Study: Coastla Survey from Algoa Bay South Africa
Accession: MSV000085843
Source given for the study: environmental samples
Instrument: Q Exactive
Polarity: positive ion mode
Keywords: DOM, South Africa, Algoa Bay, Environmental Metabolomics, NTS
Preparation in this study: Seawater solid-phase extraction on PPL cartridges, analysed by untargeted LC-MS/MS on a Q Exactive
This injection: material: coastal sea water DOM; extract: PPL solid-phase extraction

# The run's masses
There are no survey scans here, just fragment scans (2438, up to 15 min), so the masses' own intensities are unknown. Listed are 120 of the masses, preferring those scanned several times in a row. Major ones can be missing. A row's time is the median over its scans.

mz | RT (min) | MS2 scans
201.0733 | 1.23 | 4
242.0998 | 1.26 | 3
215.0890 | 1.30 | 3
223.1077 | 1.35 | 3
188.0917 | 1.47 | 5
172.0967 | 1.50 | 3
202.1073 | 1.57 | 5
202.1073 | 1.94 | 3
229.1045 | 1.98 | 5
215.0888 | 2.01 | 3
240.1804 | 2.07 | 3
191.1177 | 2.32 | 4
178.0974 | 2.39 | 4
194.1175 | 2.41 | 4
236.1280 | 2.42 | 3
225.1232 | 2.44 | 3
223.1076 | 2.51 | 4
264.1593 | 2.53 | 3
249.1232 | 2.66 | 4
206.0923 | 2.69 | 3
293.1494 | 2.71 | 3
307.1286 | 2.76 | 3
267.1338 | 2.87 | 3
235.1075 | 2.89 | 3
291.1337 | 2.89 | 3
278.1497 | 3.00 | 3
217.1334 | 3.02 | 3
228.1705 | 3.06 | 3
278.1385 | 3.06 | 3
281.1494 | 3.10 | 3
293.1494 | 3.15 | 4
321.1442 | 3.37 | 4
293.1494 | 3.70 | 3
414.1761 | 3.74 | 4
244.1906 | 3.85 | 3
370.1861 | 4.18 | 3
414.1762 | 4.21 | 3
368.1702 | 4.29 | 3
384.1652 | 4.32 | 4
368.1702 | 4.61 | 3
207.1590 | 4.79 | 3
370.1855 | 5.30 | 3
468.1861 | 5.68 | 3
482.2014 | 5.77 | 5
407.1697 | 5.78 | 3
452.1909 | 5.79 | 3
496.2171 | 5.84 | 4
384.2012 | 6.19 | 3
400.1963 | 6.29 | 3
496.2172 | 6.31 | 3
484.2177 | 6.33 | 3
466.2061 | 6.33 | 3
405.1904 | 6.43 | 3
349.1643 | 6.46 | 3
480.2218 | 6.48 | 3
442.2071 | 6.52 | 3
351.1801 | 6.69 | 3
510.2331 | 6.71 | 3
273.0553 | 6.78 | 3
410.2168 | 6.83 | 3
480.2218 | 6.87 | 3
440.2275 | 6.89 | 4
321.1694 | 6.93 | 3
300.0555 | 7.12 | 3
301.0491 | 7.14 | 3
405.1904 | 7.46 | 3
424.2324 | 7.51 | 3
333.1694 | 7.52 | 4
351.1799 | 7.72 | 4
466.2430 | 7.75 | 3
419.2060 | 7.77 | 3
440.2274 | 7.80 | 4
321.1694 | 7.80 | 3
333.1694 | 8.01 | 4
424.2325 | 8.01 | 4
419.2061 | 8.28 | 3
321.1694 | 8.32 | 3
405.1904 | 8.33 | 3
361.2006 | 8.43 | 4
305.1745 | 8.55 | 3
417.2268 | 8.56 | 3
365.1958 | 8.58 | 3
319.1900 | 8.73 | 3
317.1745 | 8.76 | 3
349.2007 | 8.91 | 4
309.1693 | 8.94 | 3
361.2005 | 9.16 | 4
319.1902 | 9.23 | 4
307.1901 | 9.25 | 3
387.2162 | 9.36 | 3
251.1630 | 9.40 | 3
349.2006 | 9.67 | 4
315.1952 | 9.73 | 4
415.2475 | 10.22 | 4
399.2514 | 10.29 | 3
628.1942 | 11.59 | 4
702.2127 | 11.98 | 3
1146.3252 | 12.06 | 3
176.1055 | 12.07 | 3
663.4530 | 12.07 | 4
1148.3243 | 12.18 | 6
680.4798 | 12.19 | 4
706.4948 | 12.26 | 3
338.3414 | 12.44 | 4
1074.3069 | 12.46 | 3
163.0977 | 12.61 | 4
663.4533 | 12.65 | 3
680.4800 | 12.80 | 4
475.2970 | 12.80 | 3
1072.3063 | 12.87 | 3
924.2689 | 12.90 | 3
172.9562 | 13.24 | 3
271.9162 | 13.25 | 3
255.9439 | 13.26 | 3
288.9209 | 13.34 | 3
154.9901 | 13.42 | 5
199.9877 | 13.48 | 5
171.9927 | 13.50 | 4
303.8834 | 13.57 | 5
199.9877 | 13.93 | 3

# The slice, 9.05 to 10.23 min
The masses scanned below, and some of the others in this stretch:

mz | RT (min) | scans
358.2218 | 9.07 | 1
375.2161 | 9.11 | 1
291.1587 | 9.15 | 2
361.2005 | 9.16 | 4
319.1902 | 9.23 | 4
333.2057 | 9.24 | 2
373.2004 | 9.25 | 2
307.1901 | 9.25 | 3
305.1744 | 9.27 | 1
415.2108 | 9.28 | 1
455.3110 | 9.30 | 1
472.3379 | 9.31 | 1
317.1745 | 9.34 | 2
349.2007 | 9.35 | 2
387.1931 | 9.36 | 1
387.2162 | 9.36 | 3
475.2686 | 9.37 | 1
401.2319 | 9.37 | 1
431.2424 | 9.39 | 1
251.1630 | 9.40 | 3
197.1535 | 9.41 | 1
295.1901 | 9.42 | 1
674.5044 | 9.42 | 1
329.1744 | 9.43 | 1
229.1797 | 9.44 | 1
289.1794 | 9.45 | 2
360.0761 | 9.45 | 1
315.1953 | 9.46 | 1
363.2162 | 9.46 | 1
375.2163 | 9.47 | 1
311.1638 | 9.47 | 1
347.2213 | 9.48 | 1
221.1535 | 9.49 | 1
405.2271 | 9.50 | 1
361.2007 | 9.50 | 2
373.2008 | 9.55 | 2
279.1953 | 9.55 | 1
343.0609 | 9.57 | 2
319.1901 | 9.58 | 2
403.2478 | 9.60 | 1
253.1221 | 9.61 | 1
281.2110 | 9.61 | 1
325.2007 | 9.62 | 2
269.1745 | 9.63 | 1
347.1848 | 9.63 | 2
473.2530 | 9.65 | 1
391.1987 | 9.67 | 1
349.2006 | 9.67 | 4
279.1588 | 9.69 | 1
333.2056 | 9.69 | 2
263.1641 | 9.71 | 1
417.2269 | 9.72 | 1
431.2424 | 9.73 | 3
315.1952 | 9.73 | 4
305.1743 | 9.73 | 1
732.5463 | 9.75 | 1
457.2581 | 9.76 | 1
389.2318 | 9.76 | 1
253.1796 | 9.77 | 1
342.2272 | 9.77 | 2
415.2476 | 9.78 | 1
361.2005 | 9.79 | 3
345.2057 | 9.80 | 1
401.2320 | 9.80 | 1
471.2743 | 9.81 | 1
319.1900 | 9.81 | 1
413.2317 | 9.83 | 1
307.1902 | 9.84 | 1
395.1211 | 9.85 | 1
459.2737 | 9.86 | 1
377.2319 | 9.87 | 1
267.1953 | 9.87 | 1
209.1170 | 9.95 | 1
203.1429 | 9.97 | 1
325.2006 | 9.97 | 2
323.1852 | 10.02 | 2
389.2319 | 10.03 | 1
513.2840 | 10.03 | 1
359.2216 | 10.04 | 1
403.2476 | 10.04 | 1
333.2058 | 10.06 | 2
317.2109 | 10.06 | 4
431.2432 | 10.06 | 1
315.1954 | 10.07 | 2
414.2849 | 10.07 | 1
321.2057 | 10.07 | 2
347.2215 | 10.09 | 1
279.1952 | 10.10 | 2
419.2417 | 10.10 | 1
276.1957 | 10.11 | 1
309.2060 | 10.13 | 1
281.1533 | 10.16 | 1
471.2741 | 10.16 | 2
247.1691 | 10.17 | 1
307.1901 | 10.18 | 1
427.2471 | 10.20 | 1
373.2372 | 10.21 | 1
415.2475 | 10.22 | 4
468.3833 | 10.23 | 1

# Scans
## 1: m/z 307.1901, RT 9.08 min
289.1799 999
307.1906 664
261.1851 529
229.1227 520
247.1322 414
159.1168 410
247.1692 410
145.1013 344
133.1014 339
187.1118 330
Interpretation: Peaks explained: 289.1799 C18H25O3+, 261.1851 C17H25O2+, 247.1322 C15H19O3+, 229.1227 C15H17O2+. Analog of parthenolide (C=C1C(=O)OC2C1CCC(C)=CCCC1(C)OC21); mass difference +58.0419, +C3H6O. Formula C18H26O4, [M+H]+. The scaffold is a hypothesis.

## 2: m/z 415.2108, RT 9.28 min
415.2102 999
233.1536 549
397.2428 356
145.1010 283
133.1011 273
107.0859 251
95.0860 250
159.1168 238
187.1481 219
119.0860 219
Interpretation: Fragment formulas: 233.1536 C15H21O2+, 187.1481 C14H19+, 119.0860 C9H11+, 107.0859 C8H11+, 95.0860 C7H11+. Tentative composition C24H31O6+. Estimated probability 0.81.

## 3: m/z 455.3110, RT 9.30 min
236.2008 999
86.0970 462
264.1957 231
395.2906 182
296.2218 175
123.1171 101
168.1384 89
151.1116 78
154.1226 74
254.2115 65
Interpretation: Losses from the precursor: C2H4O2 to 395.2906. Assigned ions: 264.1957 C16H26NO2+, 236.2008 C15H26NO+, 86.0970 C5H12N+. Ion C24H43N2O6+, likely [M+H]+ of C24H42N2O6; structure open. Estimated probability 0.83.

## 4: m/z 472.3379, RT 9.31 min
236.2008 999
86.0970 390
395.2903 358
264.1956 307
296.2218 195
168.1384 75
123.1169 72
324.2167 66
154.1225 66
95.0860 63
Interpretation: Appears at about the same time as scan 3, and the two masses fit one molecule, C24H42N2O6, as [M+H]+ there and [M+NH4]+ here. The ion is then C24H46N3O6+.

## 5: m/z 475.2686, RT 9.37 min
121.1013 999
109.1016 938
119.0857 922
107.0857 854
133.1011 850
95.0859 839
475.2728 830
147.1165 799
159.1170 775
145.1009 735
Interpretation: Peaks explained: 119.0857 C9H11+, 109.1016 C8H13+, 107.0857 C8H11+. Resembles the [M+H]+ spectrum of Bufarenogin (CC12CCC(O)CC1CCC1C2C(=O)C(O)C2(C)C(c3ccc(=O)oc3)CCC12O, m/z 417.2272); the precursor differs by +C3H6O. That gives C27H38O7 ([M+H]+). The formula is firmer than the structure.

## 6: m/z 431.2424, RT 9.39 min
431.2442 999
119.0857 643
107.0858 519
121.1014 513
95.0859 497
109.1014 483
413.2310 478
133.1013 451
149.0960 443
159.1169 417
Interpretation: Peaks explained: 119.0857 C9H11+, 107.0858 C8H11+, 95.0859 C7H11+. Level 3: related to the [M+H]+ ion of Bufarenogin, CC12CCC(O)CC1CCC1C2C(=O)C(O)C2(C)C(c3ccc(=O)oc3)CCC12O, with +CH2 (+14.0157 Da). Ion C25H35O6+, neutral C25H34O6. The scaffold is a hypothesis.

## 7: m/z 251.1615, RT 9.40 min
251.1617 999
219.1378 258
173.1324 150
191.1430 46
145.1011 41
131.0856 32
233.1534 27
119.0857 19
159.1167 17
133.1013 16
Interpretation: Composition C13H24NaO3+; not identified further. Another ion of the same compound would help confirm this.

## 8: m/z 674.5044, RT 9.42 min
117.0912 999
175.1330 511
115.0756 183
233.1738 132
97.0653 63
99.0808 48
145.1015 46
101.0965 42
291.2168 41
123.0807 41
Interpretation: Assigned product ions: 175.1330 C9H19O3+, 117.0912 C6H13O2+. Tentatively PPG (11), CC(O)COC(C)COC(C)COC(C)COC(C)COC(C)COC(C)COC(C)COC(C)COC(C)COC(C)CO (C33H68O12, [M+NH4]+). Estimated probability 0.67. Class: Organooxygen compounds.
Structure candidates for C33H68O12 [M+NH4]+, most likely first:
  0.67 PPG (11), CC(O)COC(C)COC(C)COC(C)COC(C)COC(C)COC(C)COC(C)COC(C)COC(C)COC(C)CO
  0.33 something else

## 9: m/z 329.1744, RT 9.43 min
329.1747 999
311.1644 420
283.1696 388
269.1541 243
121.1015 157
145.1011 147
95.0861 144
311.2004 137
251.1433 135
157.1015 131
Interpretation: Peaks explained: 311.1644 C20H23O3+, 283.1696 C19H23O2+. Composition C20H25O4+; not identified further. Estimated probability 1.00.

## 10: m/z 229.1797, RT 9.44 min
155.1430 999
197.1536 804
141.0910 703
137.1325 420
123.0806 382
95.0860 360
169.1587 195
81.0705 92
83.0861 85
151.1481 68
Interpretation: Assigned ions: 197.1536 C12H21O2+, 155.1430 C10H19O+, 141.0910 C8H13O2+. Ion C13H25O3+, likely [M+H]+ of C13H24O3; structure open. Estimated probability 0.99.

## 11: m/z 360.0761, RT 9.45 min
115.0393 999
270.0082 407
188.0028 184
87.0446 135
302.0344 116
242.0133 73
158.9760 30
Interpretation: Peaks explained: 270.0082 C12H10Cl2NO2+, 188.0028 C8H8Cl2N+, 115.0393 C5H7O3+. Tentative composition C16H20Cl2NO4+. Estimated probability 0.56.

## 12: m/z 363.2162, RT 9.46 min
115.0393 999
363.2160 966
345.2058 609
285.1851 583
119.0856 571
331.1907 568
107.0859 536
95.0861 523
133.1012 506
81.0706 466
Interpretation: Ion C21H31O5+, likely [M+H]+ of C21H30O5; structure open. Estimated probability 0.84.

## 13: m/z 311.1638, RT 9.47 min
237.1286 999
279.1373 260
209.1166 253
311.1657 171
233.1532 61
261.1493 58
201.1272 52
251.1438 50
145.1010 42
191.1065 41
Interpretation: Losses from the precursor: CH4O to 279.1373. Peaks explained: 279.1373 C19H19O2+, 261.1493 C16H21O3+, 209.1166 C12H17O3+, 201.1272 C14H17O+. Composition C20H23O3+; not identified further.

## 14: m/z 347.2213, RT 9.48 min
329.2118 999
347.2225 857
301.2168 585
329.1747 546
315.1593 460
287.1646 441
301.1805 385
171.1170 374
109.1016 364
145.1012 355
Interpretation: Losses from the precursor: H2O to 329.2118, CH2O2 to 301.2168, C2H6O to 301.1805. Assigned ions: 329.2118 C21H29O3+, 301.2168 C20H29O2+, 301.1805 C19H25O3+, 287.1646 C18H23O3+. Ion C21H31O4+, likely [M+H]+ of C21H30O4; structure open. Estimated probability 0.79.

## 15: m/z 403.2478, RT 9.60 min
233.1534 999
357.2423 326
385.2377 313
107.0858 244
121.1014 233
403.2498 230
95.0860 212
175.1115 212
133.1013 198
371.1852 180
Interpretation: Fragments: 385.2377 C24H33O4+, 357.2423 C23H33O3+, 233.1534 C15H21O2+, 175.1115 C12H15O+, 107.0858 C8H11+, 95.0860 C7H11+. Composition C24H35O5+; not identified further. Estimated probability 0.99.

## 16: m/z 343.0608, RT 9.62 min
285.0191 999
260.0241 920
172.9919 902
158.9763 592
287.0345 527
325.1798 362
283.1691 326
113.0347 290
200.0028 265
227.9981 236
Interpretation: Tentative composition C15H17Cl2N2O3+. Another ion of the same compound would help confirm this. Estimated probability 0.57.

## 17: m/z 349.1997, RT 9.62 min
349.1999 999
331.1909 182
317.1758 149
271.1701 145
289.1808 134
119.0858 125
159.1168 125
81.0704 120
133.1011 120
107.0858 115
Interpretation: Losses from the precursor: H2O to 331.1909. Assigned product ions: 331.1909 C20H27O4+, 317.1758 C19H25O4+. Ion C20H29O5+, likely [M+H]+ of C20H28O5; structure open. Estimated probability 0.77.

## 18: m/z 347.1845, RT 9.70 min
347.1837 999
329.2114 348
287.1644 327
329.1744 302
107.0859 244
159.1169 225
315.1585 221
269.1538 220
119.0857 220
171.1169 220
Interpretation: Losses from the precursor: H2O to 329.1744, CH4O to 315.1585, C2H4O2 to 287.1644. Assigned product ions: 329.1744 C20H25O4+, 287.1644 C18H23O3+. Composition C20H27O5+; not identified further. Estimated probability 0.99.

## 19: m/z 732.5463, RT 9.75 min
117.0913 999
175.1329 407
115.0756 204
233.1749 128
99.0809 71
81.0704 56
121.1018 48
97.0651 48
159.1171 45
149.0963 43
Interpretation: Fragment formulas: 175.1329 C9H19O3+, 117.0913 C6H13O2+. Tentatively PPG (12), CC(O)COC(C)COC(C)COC(C)COC(C)COC(C)COC(C)COC(C)COC(C)COC(C)COC(C)COC(C)CO (C36H74O13, [M+NH4]+). Estimated probability 0.65. Class: Organooxygen compounds.
Structure candidates for C36H74O13 [M+NH4]+, most likely first:
  0.65 PPG (12), CC(O)COC(C)COC(C)COC(C)COC(C)COC(C)COC(C)COC(C)COC(C)COC(C)COC(C)COC(C)CO
  0.05 OCCCOCCCOCCCOCCCOCCCOCCCOCCCOCCCOCCCOCCCOCCCOCCCO
  0.30 something else

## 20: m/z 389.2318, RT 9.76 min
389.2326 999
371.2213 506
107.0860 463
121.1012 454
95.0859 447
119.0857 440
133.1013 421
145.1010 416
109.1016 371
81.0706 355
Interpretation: Losses from the precursor: H2O to 371.2213. Composition C23H33O5+; not identified further. This scan alone may not settle the call. Estimated probability 0.98.

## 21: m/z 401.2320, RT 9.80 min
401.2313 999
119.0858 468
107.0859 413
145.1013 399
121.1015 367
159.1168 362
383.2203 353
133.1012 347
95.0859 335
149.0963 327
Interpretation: Assigned product ions: 119.0858 C9H11+, 107.0859 C8H11+, 95.0859 C7H11+. Composition C24H33O5+; not identified further. Estimated probability 1.00.

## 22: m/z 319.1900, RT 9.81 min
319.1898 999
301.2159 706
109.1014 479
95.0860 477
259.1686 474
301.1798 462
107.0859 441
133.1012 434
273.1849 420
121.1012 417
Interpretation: Losses from the precursor: H2O to 301.1798, CH2O2 to 273.1849, C2H4O2 to 259.1686. Fragments: 301.1798 C19H25O3+, 273.1849 C18H25O2+, 259.1686 C17H23O2+, 109.1014 C8H13+, 107.0859 C8H11+, 95.0860 C7H11+. Composition C19H27O4+; not identified further. Estimated probability 1.00.

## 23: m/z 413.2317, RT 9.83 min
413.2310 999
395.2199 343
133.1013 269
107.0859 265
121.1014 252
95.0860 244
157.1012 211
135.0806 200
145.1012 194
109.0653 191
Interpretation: Assigned product ions: 157.1012 C12H13+, 107.0859 C8H11+, 95.0860 C7H11+. Composition C25H33O5+; not identified further. Estimated probability 1.00.

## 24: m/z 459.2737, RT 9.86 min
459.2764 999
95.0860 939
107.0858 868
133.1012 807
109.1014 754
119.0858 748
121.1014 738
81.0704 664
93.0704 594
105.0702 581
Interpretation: Assigned product ions: 119.0858 C9H11+, 109.1014 C8H13+, 107.0858 C8H11+, 95.0860 C7H11+. Composition C27H39O6+; not identified further. Estimated probability 0.99.

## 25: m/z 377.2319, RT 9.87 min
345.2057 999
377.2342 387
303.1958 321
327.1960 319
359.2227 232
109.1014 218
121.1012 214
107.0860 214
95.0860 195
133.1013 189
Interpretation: Peaks explained: 359.2227 C22H31O4+, 345.2057 C21H29O4+, 327.1960 C21H27O3+, 303.1958 C19H27O3+, 109.1014 C8H13+, 107.0860 C8H11+. Composition C22H33O5+; not identified further. Estimated probability 1.00.

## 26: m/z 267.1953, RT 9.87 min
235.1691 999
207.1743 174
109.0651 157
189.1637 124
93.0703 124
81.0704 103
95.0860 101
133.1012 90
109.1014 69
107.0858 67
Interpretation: Composition C16H27O3+; not identified further. Estimated probability 1.00.

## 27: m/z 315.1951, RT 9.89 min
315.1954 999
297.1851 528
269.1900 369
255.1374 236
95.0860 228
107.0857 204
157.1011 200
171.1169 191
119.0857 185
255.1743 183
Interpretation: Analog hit: 7-hydroxy-10-(hydroxymethyl)-4,8,11,15-tetramethylbicyclo[11.2.0]pentadeca-4,8,14-trien-6-one | CC1=CC(=O)C(O)C(C)=CC(CO)C(C)CC2C=C(C)C2CC1 | [M+H-2H2O]+ | delta +31.9898 | +O2. That gives C20H27O3+. Treat the relationship as a lead only.

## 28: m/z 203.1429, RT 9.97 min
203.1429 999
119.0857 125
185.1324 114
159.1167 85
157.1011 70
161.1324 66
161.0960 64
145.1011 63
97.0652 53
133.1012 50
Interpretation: Assigned ions: 185.1324 C14H17+, 157.1011 C12H13+, 119.0857 C9H11+. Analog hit: Dihydrojasmonic Acid | CCCCCC1C(=O)CCC1CC(=O)O | [M+H-2H2O]+ | delta +26.0157 | +C2H2. Ion formula C14H19O+. Suggests C2H2 more (two carbons and a double bond). The scaffold is a hypothesis.

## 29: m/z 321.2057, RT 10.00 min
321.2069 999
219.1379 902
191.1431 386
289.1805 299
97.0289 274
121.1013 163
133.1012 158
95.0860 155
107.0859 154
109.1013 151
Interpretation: Composition C19H29O4+; not identified further. Estimated probability 1.00.

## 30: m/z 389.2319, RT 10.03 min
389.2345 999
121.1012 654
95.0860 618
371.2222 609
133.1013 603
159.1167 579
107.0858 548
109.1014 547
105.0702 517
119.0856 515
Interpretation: Assigned ions: 371.2222 C23H31O4+, 119.0856 C9H11+, 109.1014 C8H13+, 107.0858 C8H11+, 105.0702 C8H9+, 95.0860 C7H11+. Composition C23H33O5+; not identified further. Estimated probability 1.00.

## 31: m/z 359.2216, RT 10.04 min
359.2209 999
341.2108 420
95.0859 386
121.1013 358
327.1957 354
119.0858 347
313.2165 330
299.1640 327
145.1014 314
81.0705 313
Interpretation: Assigned ions: 341.2108 C22H29O3+, 327.1957 C21H27O3+, 313.2165 C21H29O2+, 299.1640 C19H23O3+, 119.0858 C9H11+, 95.0859 C7H11+. Composition C22H31O4+; not identified further. Estimated probability 1.00.

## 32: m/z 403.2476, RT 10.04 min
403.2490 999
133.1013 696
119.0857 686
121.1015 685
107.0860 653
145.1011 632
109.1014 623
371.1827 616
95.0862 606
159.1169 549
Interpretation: Assigned product ions: 119.0857 C9H11+, 109.1014 C8H13+, 107.0860 C8H11+, 95.0862 C7H11+. Ion C24H35O5+, likely [M+H]+ of C24H34O5; structure open. Estimated probability 0.74.

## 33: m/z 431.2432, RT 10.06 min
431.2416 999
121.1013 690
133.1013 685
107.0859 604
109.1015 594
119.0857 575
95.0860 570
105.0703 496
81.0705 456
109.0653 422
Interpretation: Peaks explained: 119.0857 C9H11+, 109.1015 C8H13+, 107.0859 C8H11+. Level 3: related to the [M+H]+ ion of Bufarenogin, CC12CCC(O)CC1CCC1C2C(=O)C(O)C2(C)C(c3ccc(=O)oc3)CCC12O, with +CH2 (+14.0157 Da). So [M+H]+ of C25H34O6. The formula is firmer than the structure.

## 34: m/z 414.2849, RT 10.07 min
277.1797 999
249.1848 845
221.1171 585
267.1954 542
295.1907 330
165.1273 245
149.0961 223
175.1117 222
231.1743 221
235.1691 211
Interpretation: Fragment formulas: 267.1954 C16H27O3+, 249.1848 C16H25O2+, 221.1171 C13H17O3+. Ion C22H40NO6+, likely [M+NH4]+ of C22H36O6; structure open. Estimated probability 0.92.

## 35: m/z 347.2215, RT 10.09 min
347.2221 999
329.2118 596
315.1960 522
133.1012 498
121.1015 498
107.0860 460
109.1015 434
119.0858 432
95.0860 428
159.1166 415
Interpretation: Assigned product ions: 329.2118 C21H29O3+, 315.1960 C20H27O3+, 107.0860 C8H11+. Composition C21H31O4+; not identified further. Estimated probability 0.99.

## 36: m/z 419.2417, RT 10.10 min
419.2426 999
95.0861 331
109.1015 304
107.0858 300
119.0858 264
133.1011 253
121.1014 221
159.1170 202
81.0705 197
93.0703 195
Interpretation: Elutes with scan 34, and together they fit one molecule, C22H36O6, as [M+NH4]+ there and [M+Na]+ here. Going by this scan only: Peaks explained: 109.1015 C8H13+, 95.0861 C7H11+. Composition C24H35O6+; not identified further. Estimated probability 0.99.

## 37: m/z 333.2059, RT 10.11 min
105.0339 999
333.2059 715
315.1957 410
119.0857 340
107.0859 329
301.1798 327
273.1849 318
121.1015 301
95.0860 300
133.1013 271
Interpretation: Assigned product ions: 315.1957 C20H27O3+, 119.0857 C9H11+, 107.0859 C8H11+, 105.0339 C7H5O+. Composition C20H29O4+; not identified further. Estimated probability 1.00.

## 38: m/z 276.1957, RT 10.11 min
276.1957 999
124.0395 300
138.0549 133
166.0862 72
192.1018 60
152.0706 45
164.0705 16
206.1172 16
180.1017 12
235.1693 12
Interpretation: Fragments: 192.1018 C11H14NO2+, 166.0862 C9H12NO2+, 138.0549 C7H8NO2+, 124.0395 C6H6NO2+. Composition C17H26NO2+; not identified further. Estimated probability 1.00.

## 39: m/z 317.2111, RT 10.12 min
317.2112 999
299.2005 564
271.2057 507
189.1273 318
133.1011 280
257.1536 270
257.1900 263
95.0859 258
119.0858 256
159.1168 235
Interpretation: Assigned product ions: 299.2005 C20H27O2+, 271.2057 C19H27O+, 257.1900 C18H25O+, 257.1536 C17H21O2+, 189.1273 C13H17O+, 95.0859 C7H11+. Composition C20H29O3+; not identified further. Estimated probability 1.00.
Structure candidates for C20H28O3 [M+H]+, most likely first:
  0.20 CC1=CCCC2(C)OC2CCC(C)=CC2OC(=O)C(C)=C2CC1
  0.80 something else

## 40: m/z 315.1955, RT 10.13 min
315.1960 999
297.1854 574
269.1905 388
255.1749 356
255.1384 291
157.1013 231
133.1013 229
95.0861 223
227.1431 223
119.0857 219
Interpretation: Assigned ions: 297.1854 C20H25O2+, 269.1905 C19H25O+, 255.1749 C18H23O+, 255.1384 C17H19O2+. Composition C20H27O3+; not identified further. Estimated probability 1.00.

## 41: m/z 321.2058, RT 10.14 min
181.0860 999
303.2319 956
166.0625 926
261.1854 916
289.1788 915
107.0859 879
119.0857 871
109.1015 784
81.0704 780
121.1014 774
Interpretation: Fragments: 261.1854 C17H25O2+, 181.0860 C10H13O3+, 119.0857 C9H11+, 109.1015 C8H13+, 107.0859 C8H11+, 81.0704 C6H9+. Composition C19H29O4+; not identified further. Estimated probability 1.00.

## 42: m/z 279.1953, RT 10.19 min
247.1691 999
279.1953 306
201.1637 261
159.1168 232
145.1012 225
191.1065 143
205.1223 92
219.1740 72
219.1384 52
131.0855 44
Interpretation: Peaks explained: 247.1691 C16H23O2+, 205.1223 C13H17O2+, 201.1637 C15H21+, 191.1065 C12H15O2+. Composition C17H27O3+; not identified further. Estimated probability 1.00.

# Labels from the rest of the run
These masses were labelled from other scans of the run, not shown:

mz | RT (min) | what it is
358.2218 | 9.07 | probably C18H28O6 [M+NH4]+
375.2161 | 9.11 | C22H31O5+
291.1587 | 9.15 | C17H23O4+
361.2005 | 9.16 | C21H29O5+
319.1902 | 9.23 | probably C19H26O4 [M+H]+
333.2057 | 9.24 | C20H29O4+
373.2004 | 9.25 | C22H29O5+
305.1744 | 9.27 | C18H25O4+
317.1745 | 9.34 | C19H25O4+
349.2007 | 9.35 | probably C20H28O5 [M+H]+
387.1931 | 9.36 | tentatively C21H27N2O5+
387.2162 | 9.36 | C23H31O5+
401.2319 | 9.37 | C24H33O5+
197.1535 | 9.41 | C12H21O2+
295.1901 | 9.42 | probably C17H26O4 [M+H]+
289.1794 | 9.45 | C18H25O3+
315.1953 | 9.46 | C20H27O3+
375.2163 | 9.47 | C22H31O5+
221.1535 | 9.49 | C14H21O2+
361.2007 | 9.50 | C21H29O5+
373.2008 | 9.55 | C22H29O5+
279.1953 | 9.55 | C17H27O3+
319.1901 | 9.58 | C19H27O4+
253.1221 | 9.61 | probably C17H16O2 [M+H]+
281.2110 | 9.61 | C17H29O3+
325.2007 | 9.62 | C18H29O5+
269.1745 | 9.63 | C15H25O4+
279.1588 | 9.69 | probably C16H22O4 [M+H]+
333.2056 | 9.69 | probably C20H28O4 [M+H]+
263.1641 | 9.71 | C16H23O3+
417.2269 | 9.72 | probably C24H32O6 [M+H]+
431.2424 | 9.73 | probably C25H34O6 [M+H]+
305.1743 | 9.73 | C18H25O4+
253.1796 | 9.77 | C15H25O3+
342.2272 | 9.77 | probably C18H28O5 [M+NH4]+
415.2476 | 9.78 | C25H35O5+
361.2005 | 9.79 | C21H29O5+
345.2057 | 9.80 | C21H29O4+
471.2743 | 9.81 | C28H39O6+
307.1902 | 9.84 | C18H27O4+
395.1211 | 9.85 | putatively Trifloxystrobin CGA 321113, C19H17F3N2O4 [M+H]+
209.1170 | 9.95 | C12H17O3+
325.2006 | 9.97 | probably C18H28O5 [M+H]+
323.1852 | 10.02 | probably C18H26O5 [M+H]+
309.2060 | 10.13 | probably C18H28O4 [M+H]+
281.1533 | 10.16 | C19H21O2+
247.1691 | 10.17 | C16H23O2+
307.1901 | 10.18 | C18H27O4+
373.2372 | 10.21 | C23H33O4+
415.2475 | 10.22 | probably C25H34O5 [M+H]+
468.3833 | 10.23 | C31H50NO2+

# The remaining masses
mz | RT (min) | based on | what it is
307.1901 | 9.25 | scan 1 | probably C18H26O4 [M+H]+
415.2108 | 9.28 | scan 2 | tentatively C24H31O6+
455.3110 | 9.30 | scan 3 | probably C24H42N2O6 [M+H]+
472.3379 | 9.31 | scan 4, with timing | probably [M+NH4]+ of the molecule that gives 455.3110 (C24H42N2O6)
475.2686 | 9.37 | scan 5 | probably C27H38O7 [M+H]+
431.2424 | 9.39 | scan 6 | probably C25H34O6 [M+H]+
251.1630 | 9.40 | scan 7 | probably C13H24NaO3+
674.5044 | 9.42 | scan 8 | tentatively PPG (11), C33H68O12 [M+NH4]+, usually a lab contaminant
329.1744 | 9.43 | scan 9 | C20H25O4+
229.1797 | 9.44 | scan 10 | probably C13H24O3 [M+H]+
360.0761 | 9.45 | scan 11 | tentatively C16H20Cl2NO4+
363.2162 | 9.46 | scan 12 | probably C21H30O5 [M+H]+
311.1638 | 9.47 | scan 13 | probably C20H23O3+
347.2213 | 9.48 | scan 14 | probably C21H30O4 [M+H]+
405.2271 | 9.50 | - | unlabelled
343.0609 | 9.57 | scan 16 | tentatively C15H17Cl2N2O3+
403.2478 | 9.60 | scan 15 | C24H35O5+
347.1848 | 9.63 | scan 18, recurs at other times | C20H27O5+ (perhaps background, or a peak's tail)
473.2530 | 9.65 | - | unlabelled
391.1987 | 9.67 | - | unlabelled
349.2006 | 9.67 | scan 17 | probably C20H28O5 [M+H]+
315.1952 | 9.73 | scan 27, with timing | probably [M+H-H2O]+ of the molecule that gives 333.2056 (C20H28O4)
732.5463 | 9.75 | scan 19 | tentatively PPG (12), C36H74O13 [M+NH4]+, usually a lab contaminant
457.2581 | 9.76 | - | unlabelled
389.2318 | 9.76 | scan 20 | probably C23H33O5+
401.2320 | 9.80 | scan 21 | C24H33O5+
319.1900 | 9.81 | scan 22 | C19H27O4+
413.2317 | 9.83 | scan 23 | C25H33O5+
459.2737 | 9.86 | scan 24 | C27H39O6+
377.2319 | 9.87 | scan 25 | C22H33O5+
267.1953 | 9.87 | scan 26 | C16H27O3+
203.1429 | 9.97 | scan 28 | C14H19O+
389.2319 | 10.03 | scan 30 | C23H33O5+
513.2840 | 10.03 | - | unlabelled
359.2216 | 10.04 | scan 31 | C22H31O4+
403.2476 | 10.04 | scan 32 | probably C24H34O5 [M+H]+
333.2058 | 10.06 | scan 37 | C20H29O4+
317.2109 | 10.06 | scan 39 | C20H29O3+
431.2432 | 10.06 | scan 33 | probably C25H34O6 [M+H]+
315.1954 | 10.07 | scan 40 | C20H27O3+
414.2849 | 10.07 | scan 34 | probably C22H36O6 [M+NH4]+
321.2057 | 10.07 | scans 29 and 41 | C19H29O4+
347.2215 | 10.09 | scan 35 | C21H31O4+
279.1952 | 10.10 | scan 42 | C17H27O3+
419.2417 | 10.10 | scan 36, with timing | C24H35O6+, though it may just be [M+Na]+ of the molecule that gives 414.2849 (C22H36O6)
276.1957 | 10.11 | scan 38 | C17H26NO2+
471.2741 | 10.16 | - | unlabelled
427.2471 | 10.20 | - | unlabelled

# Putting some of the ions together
- At 9.30 min, 2 masses probably come from one molecule, C24H42N2O6: 455.3110 [M+H]+ and 472.3379 [M+NH4]+.
- At 9.69 min, 2 masses probably come from one molecule, C20H28O4: 333.2056 [M+H]+ and 315.1952 [M+H-H2O]+.